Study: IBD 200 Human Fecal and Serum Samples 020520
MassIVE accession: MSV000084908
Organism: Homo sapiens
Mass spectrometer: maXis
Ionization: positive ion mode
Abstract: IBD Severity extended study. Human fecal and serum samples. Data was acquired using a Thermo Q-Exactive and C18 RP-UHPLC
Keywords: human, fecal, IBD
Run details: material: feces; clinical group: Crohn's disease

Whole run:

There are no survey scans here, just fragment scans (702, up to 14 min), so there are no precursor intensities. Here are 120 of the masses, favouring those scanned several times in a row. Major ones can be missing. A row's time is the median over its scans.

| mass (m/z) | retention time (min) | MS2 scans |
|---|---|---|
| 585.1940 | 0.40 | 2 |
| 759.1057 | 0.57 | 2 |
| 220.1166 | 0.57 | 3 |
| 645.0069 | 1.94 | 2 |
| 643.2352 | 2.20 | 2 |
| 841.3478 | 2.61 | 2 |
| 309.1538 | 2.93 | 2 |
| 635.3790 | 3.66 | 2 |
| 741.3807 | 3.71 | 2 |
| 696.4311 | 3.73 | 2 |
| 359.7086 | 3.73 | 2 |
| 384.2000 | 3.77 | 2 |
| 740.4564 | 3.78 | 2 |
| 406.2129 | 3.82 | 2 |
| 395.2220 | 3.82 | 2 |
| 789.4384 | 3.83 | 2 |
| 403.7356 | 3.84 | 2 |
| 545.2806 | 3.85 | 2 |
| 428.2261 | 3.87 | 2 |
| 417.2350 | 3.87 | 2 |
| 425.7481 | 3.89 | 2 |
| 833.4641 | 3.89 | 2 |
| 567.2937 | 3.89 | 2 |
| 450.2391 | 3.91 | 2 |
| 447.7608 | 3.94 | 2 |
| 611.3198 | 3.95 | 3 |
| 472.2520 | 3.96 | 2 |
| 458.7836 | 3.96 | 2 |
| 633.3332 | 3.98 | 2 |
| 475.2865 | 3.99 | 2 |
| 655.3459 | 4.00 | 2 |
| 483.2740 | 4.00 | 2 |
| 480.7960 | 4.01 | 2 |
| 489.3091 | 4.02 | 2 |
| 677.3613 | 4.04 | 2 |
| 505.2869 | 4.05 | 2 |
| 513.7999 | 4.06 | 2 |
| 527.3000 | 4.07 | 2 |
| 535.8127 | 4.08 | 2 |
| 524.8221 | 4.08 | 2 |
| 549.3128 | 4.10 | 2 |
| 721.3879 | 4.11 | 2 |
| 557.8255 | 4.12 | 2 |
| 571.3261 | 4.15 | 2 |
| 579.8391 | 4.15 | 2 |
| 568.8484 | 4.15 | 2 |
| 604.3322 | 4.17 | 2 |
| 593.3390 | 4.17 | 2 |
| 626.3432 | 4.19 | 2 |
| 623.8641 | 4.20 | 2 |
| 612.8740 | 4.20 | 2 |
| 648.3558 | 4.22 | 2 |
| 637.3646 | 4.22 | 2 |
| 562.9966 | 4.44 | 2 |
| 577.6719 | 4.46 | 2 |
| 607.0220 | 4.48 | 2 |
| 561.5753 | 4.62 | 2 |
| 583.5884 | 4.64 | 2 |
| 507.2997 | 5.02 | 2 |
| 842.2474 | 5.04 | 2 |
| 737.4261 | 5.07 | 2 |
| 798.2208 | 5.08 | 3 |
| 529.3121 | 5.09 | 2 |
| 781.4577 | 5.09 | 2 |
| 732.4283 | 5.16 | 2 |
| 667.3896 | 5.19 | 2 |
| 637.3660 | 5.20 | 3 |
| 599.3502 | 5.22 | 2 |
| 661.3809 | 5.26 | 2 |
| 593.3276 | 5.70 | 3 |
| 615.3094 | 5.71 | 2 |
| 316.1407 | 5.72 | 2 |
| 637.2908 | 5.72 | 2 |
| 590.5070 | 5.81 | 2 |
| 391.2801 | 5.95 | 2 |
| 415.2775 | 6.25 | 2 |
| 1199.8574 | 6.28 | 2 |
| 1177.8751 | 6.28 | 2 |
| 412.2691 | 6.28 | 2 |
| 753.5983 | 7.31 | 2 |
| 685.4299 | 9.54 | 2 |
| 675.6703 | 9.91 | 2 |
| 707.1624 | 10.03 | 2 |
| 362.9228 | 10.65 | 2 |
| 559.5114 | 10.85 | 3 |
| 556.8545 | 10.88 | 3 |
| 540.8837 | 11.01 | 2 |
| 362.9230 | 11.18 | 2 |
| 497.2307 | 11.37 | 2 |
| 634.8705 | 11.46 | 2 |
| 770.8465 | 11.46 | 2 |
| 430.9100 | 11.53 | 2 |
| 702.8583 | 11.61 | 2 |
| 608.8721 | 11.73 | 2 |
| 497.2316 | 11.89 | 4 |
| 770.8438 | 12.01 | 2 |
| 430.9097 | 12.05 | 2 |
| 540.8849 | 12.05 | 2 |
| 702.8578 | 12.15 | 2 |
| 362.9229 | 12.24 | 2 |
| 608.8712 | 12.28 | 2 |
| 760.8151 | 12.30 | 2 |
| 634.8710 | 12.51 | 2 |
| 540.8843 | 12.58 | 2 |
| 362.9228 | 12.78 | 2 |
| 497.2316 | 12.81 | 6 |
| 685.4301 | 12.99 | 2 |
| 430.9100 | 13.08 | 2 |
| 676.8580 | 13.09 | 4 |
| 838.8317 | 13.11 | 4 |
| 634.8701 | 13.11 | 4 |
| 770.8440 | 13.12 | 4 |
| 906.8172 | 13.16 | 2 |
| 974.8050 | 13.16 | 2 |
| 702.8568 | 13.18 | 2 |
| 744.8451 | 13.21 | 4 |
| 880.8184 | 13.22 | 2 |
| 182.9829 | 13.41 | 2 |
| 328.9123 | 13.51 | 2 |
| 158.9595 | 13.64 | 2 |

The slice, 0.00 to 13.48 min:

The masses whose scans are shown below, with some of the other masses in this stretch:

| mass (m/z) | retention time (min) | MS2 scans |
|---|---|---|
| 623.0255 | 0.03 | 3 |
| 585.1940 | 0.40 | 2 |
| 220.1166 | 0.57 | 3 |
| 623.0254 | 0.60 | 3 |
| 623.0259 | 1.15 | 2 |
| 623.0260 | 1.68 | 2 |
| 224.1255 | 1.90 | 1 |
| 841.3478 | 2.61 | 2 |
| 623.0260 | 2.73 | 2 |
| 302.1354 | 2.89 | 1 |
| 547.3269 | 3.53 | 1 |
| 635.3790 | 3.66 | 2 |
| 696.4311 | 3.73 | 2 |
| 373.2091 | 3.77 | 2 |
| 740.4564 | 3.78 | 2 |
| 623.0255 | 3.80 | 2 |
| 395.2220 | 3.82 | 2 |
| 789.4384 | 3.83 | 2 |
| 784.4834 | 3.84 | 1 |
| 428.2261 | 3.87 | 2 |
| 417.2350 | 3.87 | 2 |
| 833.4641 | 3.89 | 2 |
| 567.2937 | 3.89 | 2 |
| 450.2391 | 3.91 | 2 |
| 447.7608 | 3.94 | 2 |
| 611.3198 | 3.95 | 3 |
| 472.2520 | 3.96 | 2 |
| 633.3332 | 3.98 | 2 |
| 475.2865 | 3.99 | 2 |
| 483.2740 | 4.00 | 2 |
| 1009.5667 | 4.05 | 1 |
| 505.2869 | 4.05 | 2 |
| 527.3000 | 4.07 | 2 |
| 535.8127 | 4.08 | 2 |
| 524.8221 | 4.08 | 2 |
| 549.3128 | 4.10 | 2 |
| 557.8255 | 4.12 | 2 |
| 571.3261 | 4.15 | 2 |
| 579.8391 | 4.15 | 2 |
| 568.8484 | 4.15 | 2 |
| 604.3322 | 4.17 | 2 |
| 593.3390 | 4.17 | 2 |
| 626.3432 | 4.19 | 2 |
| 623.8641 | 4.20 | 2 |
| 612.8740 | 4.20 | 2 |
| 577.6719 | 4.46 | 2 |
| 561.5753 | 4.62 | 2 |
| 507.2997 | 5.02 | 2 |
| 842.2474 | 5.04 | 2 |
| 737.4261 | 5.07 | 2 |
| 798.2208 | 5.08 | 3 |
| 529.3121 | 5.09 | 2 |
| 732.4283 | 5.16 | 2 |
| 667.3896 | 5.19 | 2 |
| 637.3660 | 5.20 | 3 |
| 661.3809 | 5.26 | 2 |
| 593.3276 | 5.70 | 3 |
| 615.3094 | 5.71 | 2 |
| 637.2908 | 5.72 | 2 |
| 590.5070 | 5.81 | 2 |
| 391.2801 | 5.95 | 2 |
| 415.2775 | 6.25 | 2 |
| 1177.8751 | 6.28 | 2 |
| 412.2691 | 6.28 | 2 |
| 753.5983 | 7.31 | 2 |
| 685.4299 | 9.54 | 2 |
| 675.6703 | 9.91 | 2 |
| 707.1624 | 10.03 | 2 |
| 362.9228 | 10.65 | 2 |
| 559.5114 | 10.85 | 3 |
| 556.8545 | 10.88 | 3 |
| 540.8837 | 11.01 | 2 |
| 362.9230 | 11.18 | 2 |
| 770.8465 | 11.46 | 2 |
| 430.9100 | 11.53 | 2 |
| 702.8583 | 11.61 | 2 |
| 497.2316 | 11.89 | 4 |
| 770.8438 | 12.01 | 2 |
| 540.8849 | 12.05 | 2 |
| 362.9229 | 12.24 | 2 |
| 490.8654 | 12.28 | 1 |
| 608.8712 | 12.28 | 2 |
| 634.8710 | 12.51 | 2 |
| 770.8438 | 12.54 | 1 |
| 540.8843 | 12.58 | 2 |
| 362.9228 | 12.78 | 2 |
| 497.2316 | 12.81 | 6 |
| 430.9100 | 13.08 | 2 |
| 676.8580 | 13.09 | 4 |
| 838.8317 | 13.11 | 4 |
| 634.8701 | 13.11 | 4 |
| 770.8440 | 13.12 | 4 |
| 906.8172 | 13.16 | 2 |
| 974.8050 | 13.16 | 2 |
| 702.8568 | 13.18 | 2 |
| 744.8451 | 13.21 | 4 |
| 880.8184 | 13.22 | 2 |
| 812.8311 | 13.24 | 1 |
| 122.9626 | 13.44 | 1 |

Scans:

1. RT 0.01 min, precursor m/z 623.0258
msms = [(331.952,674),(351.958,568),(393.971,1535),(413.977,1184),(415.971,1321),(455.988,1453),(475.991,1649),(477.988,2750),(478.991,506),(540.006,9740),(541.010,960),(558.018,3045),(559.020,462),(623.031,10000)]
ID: Likely inorganic or metal-containing ion.

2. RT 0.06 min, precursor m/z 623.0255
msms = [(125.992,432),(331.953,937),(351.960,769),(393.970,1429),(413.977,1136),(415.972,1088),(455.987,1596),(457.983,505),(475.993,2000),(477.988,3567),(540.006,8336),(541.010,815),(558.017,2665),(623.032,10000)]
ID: Likely inorganic or metal-containing ion.

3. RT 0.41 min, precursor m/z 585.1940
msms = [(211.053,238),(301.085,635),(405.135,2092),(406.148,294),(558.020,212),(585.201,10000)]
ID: Tentative composition C28H34NaO12+.

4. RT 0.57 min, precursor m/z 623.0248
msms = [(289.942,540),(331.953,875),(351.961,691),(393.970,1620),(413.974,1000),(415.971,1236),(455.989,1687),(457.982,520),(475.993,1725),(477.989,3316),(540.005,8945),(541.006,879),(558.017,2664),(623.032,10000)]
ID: Likely inorganic or metal-containing ion.

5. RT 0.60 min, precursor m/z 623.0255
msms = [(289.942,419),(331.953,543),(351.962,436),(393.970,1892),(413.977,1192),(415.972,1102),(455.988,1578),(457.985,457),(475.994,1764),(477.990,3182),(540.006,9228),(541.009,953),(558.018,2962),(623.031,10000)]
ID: Likely inorganic or metal-containing ion.

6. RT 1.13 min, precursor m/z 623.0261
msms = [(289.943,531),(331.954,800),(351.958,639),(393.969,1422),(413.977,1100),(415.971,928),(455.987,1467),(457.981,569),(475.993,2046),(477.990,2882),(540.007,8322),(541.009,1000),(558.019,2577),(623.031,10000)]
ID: Likely inorganic or metal-containing ion.

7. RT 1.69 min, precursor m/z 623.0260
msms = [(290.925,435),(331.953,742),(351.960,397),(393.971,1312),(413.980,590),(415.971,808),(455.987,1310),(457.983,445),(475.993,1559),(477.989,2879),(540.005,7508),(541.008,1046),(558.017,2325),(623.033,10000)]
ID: Likely inorganic or metal-containing ion.

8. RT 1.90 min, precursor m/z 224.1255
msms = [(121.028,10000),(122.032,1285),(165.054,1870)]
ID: Likely formula C12H18NO3 ([M]+, ion C12H18NO3+). Class: Benzene and substituted derivatives.
Ranked candidates for C12H18NO3 [M]+:
  4-Hydroxybenzoylcholine, C[N+](C)(C)CCOC(=O)c1ccc(O)cc1: 0.26
  something else: 0.74
Annotated peaks:
  165.054 C9H9O3+ loss of C3H9N
  121.028 C7H5O2+

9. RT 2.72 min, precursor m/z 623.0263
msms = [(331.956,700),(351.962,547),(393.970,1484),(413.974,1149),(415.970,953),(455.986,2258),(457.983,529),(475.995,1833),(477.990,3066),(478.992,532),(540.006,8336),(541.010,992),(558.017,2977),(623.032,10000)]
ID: Likely inorganic or metal-containing ion.

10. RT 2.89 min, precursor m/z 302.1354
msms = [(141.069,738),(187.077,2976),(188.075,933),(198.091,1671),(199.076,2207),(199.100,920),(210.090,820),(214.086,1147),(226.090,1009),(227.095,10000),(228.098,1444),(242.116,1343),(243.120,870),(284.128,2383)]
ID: Tentative composition C17H20NO4+.
Ranked candidates for C17H19NO4 [M+H]+:
  Noroxycodone, COc1ccc2c3c1OC1C(=O)CCC4(O)C(C2)NCCC314: 0.27
  Oxymorphone, CN1CCC23c4c5ccc(O)c4OC2C(=O)CCC3(O)C1C5: 0.18
  COc1ccc2c3c1OC1C(=O)CCC4(O)C(C2)N(C)CC314: 0.13
  COc1ccc2c3c1OC1CCC(=O)C4(O)C(C2)NCCC314: 0.04
  something else: 0.38
Annotated peaks:
  284.128 C17H18NO3+ loss of H2O
  242.116 C15H16NO2+ loss of C2H4O2
  214.086 C13H12NO2+ loss of C4H8O2
  210.090 C14H12NO+ loss of C3H8O3
  199.076 C13H11O2+
  198.091 C13H12NO+
  187.077 C12H11O2+
  141.069 C11H9+

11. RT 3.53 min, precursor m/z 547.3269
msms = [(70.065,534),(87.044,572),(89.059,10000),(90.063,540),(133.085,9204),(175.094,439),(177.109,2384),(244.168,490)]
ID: Likely dodecaethylene glycol, OCCOCCOCCOCCOCCOCCOCCOCCOCCOCCOCCOCCO (C24H50O13, [M+H]+). Class: Organooxygen compounds.
Ranked candidates for C24H50O13 [M+H]+:
  dodecaethylene glycol, OCCOCCOCCOCCOCCOCCOCCOCCOCCOCCOCCOCCO: 0.83
  something else: 0.17
Annotated peaks:
  89.059 C4H9O2+ (piece *CCOCCO)
  87.044 C4H7O2+

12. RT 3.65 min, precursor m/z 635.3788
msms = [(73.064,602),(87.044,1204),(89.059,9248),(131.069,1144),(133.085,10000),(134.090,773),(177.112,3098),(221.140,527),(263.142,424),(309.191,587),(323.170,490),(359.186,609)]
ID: Likely HO-PEG14-OH, OCCOCCOCCOCCOCCOCCOCCOCCOCCOCCOCCOCCOCCOCCO (C28H58O15, [M+H]+). Class: Organooxygen compounds.
Ranked candidates for C28H58O15 [M+H]+:
  HO-PEG14-OH, OCCOCCOCCOCCOCCOCCOCCOCCOCCOCCOCCOCCOCCOCCO: 0.82
  something else: 0.18
Annotated peaks:
  323.170 C14H27O8+
  309.191 C14H29O7+ (piece *CCOCCOCCOCCOCCOCCOCCO)
  263.142 C19H19O+
  89.059 C4H9O2+ (piece *CCOCCO)
  87.044 C4H7O2+
  73.064 C4H9O+

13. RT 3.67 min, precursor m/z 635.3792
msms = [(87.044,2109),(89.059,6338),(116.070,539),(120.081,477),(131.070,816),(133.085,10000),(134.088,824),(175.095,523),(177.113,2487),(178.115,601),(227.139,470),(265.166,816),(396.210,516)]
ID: Likely HO-PEG14-OH, OCCOCCOCCOCCOCCOCCOCCOCCOCCOCCOCCOCCOCCOCCO (C28H58O15, [M+H]+). Class: Organooxygen compounds. This scan alone may not settle the call.
Ranked candidates for C28H58O15 [M+H]+:
  HO-PEG14-OH, OCCOCCOCCOCCOCCOCCOCCOCCOCCOCCOCCOCCOCCOCCO: 0.76
  something else: 0.24
Annotated peaks:
  265.166 C12H25O6+ (piece *CCOCCOCCOCCOCCOCCO)
  175.095 C8H15O4+
  89.059 C4H9O2+ (piece *CCOCCO)
  87.044 C4H7O2+

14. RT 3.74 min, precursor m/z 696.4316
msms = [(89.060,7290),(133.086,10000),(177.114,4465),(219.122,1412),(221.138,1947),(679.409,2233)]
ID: Composition C30H66NO16+; not identified further. Class: Organooxygen compounds.
Annotated peaks:
  679.409 C30H63O16+ loss of NH3
  219.122 C10H19O5+
  89.060 C4H9O2+

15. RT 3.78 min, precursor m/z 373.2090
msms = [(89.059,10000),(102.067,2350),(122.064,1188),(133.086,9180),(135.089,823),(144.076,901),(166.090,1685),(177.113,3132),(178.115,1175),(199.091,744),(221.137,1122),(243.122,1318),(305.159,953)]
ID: Reads as magnesium adduct ion (MgC17H35NO4S+).

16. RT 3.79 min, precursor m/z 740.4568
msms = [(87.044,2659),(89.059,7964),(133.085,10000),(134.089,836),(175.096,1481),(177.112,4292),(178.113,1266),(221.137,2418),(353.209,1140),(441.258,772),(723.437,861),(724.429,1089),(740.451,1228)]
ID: Tentatively HO-PEG16-OH, OCCOCCOCCOCCOCCOCCOCCOCCOCCOCCOCCOCCOCCOCCOCCOCCO or a related isomer (C32H66O17, [M+NH4]+). This scan alone may not settle the call.
Ranked candidates for C32H66O17 [M+NH4]+:
  HO-PEG16-OH, OCCOCCOCCOCCOCCOCCOCCOCCOCCOCCOCCOCCOCCOCCOCCOCCO: 0.38
  something else: 0.62
Annotated peaks:
  724.429 C31H66NO17+ loss of CH4
  723.437 C32H67O17+ loss of NH3
  353.209 C23H29O3+
  175.096 C8H15O4+
  89.059 C4H9O2+
  87.044 C4H7O2+

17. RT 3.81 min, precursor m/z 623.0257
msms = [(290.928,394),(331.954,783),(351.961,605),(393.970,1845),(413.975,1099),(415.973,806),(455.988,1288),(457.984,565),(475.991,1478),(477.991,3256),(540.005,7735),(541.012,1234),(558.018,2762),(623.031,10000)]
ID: Likely inorganic or metal-containing ion.

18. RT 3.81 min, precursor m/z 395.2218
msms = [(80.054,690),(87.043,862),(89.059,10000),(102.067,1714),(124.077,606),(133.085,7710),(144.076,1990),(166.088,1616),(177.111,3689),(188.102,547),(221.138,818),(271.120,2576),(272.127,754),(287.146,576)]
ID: Reads as magnesium adduct ion (MgC18H33N3O5+).

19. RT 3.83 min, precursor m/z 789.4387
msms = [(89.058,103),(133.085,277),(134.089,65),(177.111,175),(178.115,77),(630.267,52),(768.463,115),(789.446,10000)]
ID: Likely HO-PEG17-OH, OCCOCCOCCOCCOCCOCCOCCOCCOCCOCCOCCOCCOCCOCCOCCOCCOCCO (C34H70O18, [M+Na]+).
Ranked candidates for C34H70O18 [M+Na]+:
  HO-PEG17-OH, OCCOCCOCCOCCOCCOCCOCCOCCOCCOCCOCCOCCOCCOCCOCCOCCOCCO: 0.80
  something else: 0.20
Annotated peaks:
  789.446 C34H70NaO18+ precursor
  89.058 C4H9O2+ (piece *CCOCCO)

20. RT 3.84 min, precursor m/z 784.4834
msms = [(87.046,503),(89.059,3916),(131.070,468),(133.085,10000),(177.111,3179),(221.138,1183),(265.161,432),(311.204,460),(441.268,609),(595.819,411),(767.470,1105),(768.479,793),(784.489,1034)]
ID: Comes out with scan 19, and the two masses fit one molecule, C34H70O18, as [M+Na]+ there and [M+NH4]+ here. Likely HO-PEG17-OH, OCCOCCOCCOCCOCCOCCOCCOCCOCCOCCOCCOCCOCCOCCOCCOCCOCCO (C34H70O18, [M+NH4]+). Class: Organooxygen compounds.
Ranked candidates for C34H70O18 [M+NH4]+:
  HO-PEG17-OH, OCCOCCOCCOCCOCCOCCOCCOCCOCCOCCOCCOCCOCCOCCOCCOCCOCCO: 0.84
  something else: 0.16
Annotated peaks:
  784.489 C34H74NO18+ precursor
  767.470 C34H71O18+ loss of NH3
  311.204 C14H31O7+ (piece *CCOCCOCCOCCOCCOCCOCCO)
  89.059 C4H9O2+ (piece *CCOCCO)
  87.046 C4H7O2+

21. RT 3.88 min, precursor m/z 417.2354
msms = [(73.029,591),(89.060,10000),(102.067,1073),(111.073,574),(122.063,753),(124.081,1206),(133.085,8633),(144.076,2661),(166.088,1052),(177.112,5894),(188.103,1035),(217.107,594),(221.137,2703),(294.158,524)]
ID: Reads as magnesium adduct ion (MgC13H37N4O9+).

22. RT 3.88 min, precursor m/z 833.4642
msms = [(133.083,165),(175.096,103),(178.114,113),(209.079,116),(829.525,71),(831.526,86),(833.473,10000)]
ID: Tentative composition C36H74NaO19+. This ion alone may not settle the call.

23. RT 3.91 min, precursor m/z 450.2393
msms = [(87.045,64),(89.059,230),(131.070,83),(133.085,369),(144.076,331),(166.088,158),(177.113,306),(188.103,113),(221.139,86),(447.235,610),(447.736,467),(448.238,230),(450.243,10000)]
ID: Tentative composition C26H32N3O4+. This ion alone may not settle the call.
Annotated peaks:
  87.045 C4H7O2+

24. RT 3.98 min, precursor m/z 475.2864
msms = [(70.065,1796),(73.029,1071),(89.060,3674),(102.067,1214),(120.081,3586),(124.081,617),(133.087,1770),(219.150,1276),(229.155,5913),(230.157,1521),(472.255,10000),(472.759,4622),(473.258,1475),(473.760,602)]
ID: Likely formula C25H38N4O5 ([M+H]+, ion C25H39N4O5+).
Ranked candidates for C25H38N4O5 [M+H]+:
  CCC(C)C(NC(=O)C1CCCN1C(=O)C(Cc1ccccc1)NC(=O)C(N)C(C)C)C(=O)O (in silico): 0.07
  CCC(C)C(NC(=O)C1CCCN1C(=O)C(NC(=O)C(N)Cc1ccccc1)C(C)C)C(=O)O (in silico): 0.05
  something else: 0.88
Annotated peaks:
  229.155 C11H21N2O3+
  219.150 C13H19N2O+
  120.081 C8H10N+
  102.067 C3H8N3O+
  73.029 C3H5O2+
  70.065 C4H8N+

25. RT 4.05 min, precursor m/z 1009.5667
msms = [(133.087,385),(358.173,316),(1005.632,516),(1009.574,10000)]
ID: Tentative composition C42H89O26+. This ion alone may not settle the call.

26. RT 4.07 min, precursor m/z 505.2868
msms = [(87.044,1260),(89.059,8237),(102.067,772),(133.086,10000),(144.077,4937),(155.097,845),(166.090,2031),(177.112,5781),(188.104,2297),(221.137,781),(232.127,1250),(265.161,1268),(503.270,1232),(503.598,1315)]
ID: Tentative composition C21H45O13+. This scan alone may not settle the call.
Annotated peaks:
  89.059 C4H9O2+
  87.044 C4H7O2+

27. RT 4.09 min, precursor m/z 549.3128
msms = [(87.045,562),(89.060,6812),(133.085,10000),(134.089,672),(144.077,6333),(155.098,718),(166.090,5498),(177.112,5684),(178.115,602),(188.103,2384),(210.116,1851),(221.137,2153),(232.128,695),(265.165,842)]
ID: Likely formula C23H48O14 ([M+H]+, ion C23H49O14+).
Ranked candidates for C23H48O14 [M+H]+:
  OCCOCCOCCOCCOCCOC(CO)(CO)OCCOCCOCCOCCOCCO: 0.18
  something else: 0.82
Annotated peaks:
  265.165 C12H25O6+
  89.060 C4H9O2+
  87.045 C4H7O2+

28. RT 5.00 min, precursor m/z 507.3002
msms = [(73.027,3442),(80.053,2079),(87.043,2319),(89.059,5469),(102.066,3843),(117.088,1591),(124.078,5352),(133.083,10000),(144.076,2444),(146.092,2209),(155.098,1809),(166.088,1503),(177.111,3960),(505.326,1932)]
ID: Tentative composition C29H44KN2O3+. This ion alone may not settle the call. Some main peaks are unassigned, so the spectrum may be mixed.

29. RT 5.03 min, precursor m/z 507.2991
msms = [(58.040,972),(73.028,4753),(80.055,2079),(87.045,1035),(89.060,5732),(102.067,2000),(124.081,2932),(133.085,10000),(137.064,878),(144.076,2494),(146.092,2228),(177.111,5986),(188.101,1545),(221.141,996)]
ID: Composition C29H44KN2O3+; not identified further. This ion alone may not settle the call.
Annotated peaks:
  87.045 C4H7O2+
  73.028 C3H5O2+

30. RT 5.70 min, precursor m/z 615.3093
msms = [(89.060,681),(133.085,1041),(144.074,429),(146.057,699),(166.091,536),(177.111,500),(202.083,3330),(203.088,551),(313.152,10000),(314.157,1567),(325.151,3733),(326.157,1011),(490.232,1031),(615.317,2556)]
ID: Tentatively Urobilinogen, CCC1=C(C)C(Cc2[nH]c(Cc3[nH]c(CC4NC(=O)C(C)=C4CC)c(C)c3CCC(=O)O)c(CCC(=O)O)c2C)NC1=O (C33H44N4O6, [M+Na]+). Class: Tetrapyrroles and derivatives.
Ranked candidates for C33H44N4O6 [M+Na]+:
  Urobilinogen, CCC1=C(C)C(Cc2[nH]c(Cc3[nH]c(CC4NC(=O)C(C)=C4CC)c(C)c3CCC(=O)O)c(CCC(=O)O)c2C)NC1=O: 0.53
  CCC1=C(C)C(Cc2[nH]c(Cc3[nH]c(CC4NC(=O)C(CC)=C4C)c(C)c3CCC(=O)O)c(CCC(=O)O)c2C)NC1=O: 0.16
  something else: 0.31

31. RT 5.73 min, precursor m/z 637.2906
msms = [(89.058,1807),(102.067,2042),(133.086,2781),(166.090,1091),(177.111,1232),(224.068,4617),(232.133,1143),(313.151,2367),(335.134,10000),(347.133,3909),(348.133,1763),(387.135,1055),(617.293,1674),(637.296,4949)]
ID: Appears at about the same time as scan 30, and the two masses fit one molecule, C33H44N4O6, as [M+Na]+ there and [M+2Na-H]+ here. Going by this scan only: Tentative composition C32H45O13+. This spectrum alone may not be enough to confirm it.
Annotated peaks:
  347.133 C15H23O9+
  335.134 C14H23O9+
  313.151 C12H25O9+
  89.058 C4H9O2+

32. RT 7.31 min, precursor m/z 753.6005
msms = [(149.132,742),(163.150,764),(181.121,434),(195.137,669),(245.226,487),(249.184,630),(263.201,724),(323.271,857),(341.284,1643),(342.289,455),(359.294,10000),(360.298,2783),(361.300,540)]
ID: Composition C48H81O6+; not identified further. Class: Steroids and steroid derivatives.
Annotated peaks:
  359.294 C24H39O2+
  341.284 C24H37O+
  323.271 C24H35+
  263.201 C17H27O2+
  249.184 C16H25O2+
  245.226 C18H29+
  195.137 C12H19O2+
  181.121 C11H17O2+
  163.150 C12H19+
  149.132 C11H17+

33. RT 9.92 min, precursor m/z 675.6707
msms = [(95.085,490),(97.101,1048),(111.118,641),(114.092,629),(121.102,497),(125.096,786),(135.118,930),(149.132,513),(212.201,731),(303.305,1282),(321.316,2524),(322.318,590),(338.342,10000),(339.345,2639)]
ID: Composition C44H87N2O2+; not identified further. Class: Fatty Acyls.
Annotated peaks:
  338.342 C22H44NO+
  321.316 C22H41O+
  303.305 C22H39+
  212.201 C13H26NO+
  149.132 C11H17+
  135.118 C10H15+
  125.096 C8H13O+
  121.102 C9H13+
  114.092 C6H12NO+
  111.118 C8H15+
  97.101 C7H13+
  95.085 C7H11+

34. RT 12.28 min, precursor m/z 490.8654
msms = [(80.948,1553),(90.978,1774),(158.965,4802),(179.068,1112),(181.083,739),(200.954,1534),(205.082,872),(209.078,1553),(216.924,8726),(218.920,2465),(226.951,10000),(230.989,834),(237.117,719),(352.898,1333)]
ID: Likely inorganic or metal-containing ion.

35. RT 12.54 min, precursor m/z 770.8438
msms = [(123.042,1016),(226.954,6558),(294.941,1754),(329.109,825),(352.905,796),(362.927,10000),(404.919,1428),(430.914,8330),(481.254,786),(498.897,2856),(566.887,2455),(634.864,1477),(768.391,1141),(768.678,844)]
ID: Reads as salt cluster ion (C11H7O18F6Na10+).

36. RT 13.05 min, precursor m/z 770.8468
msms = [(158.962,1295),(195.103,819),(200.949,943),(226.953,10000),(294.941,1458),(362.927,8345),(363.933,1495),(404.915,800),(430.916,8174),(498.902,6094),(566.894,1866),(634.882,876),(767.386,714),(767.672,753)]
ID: Likely salt cluster ion.

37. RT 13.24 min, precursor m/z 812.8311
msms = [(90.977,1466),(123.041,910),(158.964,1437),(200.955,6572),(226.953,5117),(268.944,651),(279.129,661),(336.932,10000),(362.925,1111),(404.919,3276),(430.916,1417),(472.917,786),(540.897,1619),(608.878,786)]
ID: Reads as salt cluster ion (C9H14O24PNa12+).

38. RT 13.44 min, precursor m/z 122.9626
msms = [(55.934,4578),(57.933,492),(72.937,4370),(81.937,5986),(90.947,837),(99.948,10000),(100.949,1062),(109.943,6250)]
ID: Likely inorganic or metal-containing ion.

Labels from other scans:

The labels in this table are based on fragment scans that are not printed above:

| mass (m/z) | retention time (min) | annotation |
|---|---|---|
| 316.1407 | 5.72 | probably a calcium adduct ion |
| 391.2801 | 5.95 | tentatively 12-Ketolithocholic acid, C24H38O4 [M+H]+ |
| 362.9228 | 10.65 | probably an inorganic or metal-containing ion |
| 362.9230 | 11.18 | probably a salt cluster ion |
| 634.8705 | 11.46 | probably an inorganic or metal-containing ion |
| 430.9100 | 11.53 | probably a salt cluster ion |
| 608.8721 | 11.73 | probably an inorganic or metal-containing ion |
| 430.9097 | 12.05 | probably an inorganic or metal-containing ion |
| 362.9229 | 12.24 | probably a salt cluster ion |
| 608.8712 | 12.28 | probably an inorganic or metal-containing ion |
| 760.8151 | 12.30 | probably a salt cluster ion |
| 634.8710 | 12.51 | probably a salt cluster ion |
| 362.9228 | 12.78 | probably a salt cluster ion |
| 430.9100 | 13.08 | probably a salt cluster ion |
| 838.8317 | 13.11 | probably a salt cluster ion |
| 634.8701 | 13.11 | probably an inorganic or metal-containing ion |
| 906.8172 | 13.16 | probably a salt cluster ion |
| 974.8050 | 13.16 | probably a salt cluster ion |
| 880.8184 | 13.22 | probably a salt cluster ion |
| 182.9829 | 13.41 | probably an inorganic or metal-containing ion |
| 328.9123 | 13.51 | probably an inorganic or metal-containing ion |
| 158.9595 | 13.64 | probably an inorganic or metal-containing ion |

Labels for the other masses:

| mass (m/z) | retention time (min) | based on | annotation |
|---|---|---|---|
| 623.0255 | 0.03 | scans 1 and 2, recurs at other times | probably an inorganic or metal-containing ion (perhaps background, or a peak's tail) |
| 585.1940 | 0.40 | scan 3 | tentatively C28H34NaO12+ |
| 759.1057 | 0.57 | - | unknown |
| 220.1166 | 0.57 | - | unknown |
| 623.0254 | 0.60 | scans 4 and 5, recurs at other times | probably an inorganic or metal-containing ion (perhaps background, or a peak's tail) |
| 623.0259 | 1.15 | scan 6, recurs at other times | probably an inorganic or metal-containing ion (perhaps background, or a peak's tail) |
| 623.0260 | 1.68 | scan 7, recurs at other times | probably an inorganic or metal-containing ion (perhaps background, or a peak's tail) |
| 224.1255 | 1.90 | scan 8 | probably C12H18NO3 [M]+ |
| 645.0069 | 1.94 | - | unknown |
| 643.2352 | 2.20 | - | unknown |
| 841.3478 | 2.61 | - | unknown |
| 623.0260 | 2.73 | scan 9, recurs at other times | probably an inorganic or metal-containing ion (perhaps background, or a peak's tail) |
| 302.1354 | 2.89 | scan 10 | tentatively C17H20NO4+ |
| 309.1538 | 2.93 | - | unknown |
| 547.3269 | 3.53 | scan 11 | likely dodecaethylene glycol, C24H50O13 [M+H]+, usually a lab contaminant |
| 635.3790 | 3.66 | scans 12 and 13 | likely HO-PEG14-OH, C28H58O15 [M+H]+, usually a lab contaminant |
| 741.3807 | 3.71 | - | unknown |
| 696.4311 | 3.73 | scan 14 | C30H66NO16+, in a PEG-type series, so probably a contaminant |
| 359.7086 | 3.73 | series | likely an ethoxylated polymer, in a series with steps of C2H4O |
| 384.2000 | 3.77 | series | likely an ethoxylated polymer, in a series with steps of C2H4O |
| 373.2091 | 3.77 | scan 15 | probably a magnesium adduct ion, in a PEG-type series, so probably a contaminant |
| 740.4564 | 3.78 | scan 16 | tentatively HO-PEG16-OH or an isomer, C32H66O17 [M+NH4]+, usually a lab contaminant |
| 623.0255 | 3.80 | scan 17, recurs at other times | probably an inorganic or metal-containing ion (perhaps background, or a peak's tail) |
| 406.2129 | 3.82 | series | likely an ethoxylated polymer, in a series with steps of C2H4O |
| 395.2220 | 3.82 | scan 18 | probably a magnesium adduct ion, in a PEG-type series, so probably a contaminant |
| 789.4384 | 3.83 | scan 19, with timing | probably [M+Na]+ of the molecule that gives 784.4834 (likely HO-PEG17-OH), usually a lab contaminant |
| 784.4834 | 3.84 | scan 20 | likely HO-PEG17-OH, C34H70O18 [M+NH4]+, usually a lab contaminant |
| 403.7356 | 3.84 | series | likely an ethoxylated polymer, in a series with steps of C2H4O |
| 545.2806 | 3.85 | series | likely an ethoxylated polymer, in a series with steps of C2H4O |
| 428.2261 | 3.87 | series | likely an ethoxylated polymer, in a series with steps of C2H4O |
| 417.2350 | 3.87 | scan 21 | probably a magnesium adduct ion, in a PEG-type series, so probably a contaminant |
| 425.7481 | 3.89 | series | likely an ethoxylated polymer, in a series with steps of C2H4O |
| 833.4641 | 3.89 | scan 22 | tentatively C36H74NaO19+ |
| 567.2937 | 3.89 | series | likely an ethoxylated polymer, in a series with steps of C2H4O |
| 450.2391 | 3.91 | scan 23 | tentatively C26H32N3O4+ |
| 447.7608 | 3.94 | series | likely an ethoxylated polymer, in a series with steps of C2H4O |
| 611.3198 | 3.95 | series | likely an ethoxylated polymer, in a series with steps of C2H4O |
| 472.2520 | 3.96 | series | likely an ethoxylated polymer, in a series with steps of C2H4O |
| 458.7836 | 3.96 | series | likely an ethoxylated polymer, in a series with steps of C2H4O |
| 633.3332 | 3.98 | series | likely an ethoxylated polymer, in a series with steps of C2H4O |
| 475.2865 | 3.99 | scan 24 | probably C25H38N4O5 [M+H]+ |
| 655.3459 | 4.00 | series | likely an ethoxylated polymer, in a series with steps of C2H4O |
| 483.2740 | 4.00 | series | likely an ethoxylated polymer, in a series with steps of C2H4O |
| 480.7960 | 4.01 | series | likely an ethoxylated polymer, in a series with steps of C2H4O |
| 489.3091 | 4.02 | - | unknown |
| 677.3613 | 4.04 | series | likely an ethoxylated polymer, in a series with steps of C2H4O |
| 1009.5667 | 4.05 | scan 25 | tentatively C42H89O26+ |
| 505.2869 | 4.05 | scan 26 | tentatively C21H45O13+, in a PEG-type series, so probably a contaminant |
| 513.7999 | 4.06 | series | likely an ethoxylated polymer, in a series with steps of C2H4O |
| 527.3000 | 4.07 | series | likely an ethoxylated polymer, in a series with steps of C2H4O |
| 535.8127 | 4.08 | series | likely an ethoxylated polymer, in a series with steps of C2H4O |
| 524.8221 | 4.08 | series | likely an ethoxylated polymer, in a series with steps of C2H4O |
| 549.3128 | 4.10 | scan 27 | probably C23H48O14 [M+H]+, in a PEG-type series, so probably a contaminant |
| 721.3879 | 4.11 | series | likely an ethoxylated polymer, in a series with steps of C2H4O |
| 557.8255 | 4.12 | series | likely an ethoxylated polymer, in a series with steps of C2H4O |
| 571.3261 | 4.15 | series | likely an ethoxylated polymer, in a series with steps of C2H4O |
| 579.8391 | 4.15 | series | likely an ethoxylated polymer, in a series with steps of C2H4O |
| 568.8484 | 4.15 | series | likely an ethoxylated polymer, in a series with steps of C2H4O |
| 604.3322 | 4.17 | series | likely an ethoxylated polymer, in a series with steps of C2H4O |
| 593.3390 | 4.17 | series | likely an ethoxylated polymer, in a series with steps of C2H4O |
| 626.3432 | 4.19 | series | likely an ethoxylated polymer, in a series with steps of C2H4O |
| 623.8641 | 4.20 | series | likely an ethoxylated polymer, in a series with steps of C2H4O |
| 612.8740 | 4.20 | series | likely an ethoxylated polymer, in a series with steps of C2H4O |
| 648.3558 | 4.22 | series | likely an ethoxylated polymer, in a series with steps of C2H4O |
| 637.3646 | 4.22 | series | likely an ethoxylated polymer, in a series with steps of C2H4O |
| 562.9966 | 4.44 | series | likely an ethoxylated polymer, in a series with steps of C2H4O |
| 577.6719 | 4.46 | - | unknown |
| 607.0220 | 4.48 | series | likely an ethoxylated polymer, in a series with steps of C2H4O |
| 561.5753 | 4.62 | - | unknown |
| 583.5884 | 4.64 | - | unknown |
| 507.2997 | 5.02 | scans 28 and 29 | tentatively C29H44KN2O3+ (the spectrum may be mixed) |
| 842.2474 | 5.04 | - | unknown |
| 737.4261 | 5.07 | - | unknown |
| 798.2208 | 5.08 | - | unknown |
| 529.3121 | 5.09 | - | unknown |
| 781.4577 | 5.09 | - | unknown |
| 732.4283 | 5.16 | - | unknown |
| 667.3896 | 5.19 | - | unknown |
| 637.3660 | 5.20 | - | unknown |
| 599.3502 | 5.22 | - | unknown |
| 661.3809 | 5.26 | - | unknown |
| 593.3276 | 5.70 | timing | probably [M+H]+ of the molecule that gives 615.3094 (tentatively Urobilinogen) |
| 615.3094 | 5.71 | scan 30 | tentatively Urobilinogen, C33H44N4O6 [M+Na]+ |
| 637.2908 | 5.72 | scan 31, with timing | tentatively C32H45O13+, though it may just be [M+2Na-H]+ of the molecule that gives 615.3094 (tentatively Urobilinogen) |
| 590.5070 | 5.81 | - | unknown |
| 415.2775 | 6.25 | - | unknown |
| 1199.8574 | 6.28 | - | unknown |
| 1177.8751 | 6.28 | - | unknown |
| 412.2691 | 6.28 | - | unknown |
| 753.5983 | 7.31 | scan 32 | C48H81O6+ |
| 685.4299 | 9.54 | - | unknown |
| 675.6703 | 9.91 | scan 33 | C44H87N2O2+ |
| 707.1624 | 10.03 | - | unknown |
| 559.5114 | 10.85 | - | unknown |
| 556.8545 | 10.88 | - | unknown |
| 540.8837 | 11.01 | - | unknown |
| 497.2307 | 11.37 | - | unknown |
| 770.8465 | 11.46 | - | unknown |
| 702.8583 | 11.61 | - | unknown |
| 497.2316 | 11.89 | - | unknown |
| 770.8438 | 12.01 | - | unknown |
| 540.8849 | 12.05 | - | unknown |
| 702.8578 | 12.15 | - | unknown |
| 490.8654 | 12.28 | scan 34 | probably an inorganic or metal-containing ion |
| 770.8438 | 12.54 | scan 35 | probably a salt cluster ion |
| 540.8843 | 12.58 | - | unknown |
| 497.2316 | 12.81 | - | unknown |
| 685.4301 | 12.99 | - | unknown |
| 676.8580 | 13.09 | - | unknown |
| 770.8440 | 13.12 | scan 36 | probably a salt cluster ion |
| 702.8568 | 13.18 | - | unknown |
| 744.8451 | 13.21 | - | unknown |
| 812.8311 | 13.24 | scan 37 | probably a salt cluster ion |
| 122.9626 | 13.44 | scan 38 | probably an inorganic or metal-containing ion |

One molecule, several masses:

- At 3.84 min, 2 masses probably come from one molecule, likely HO-PEG17-OH (C34H70O18), usually a lab contaminant: 784.4834 [M+NH4]+ and 789.4384 [M+Na]+.
- At 5.71 min, 2 masses probably come from one molecule, tentatively Urobilinogen (C33H44N4O6): 615.3094 [M+Na]+ and 593.3276 [M+H]+.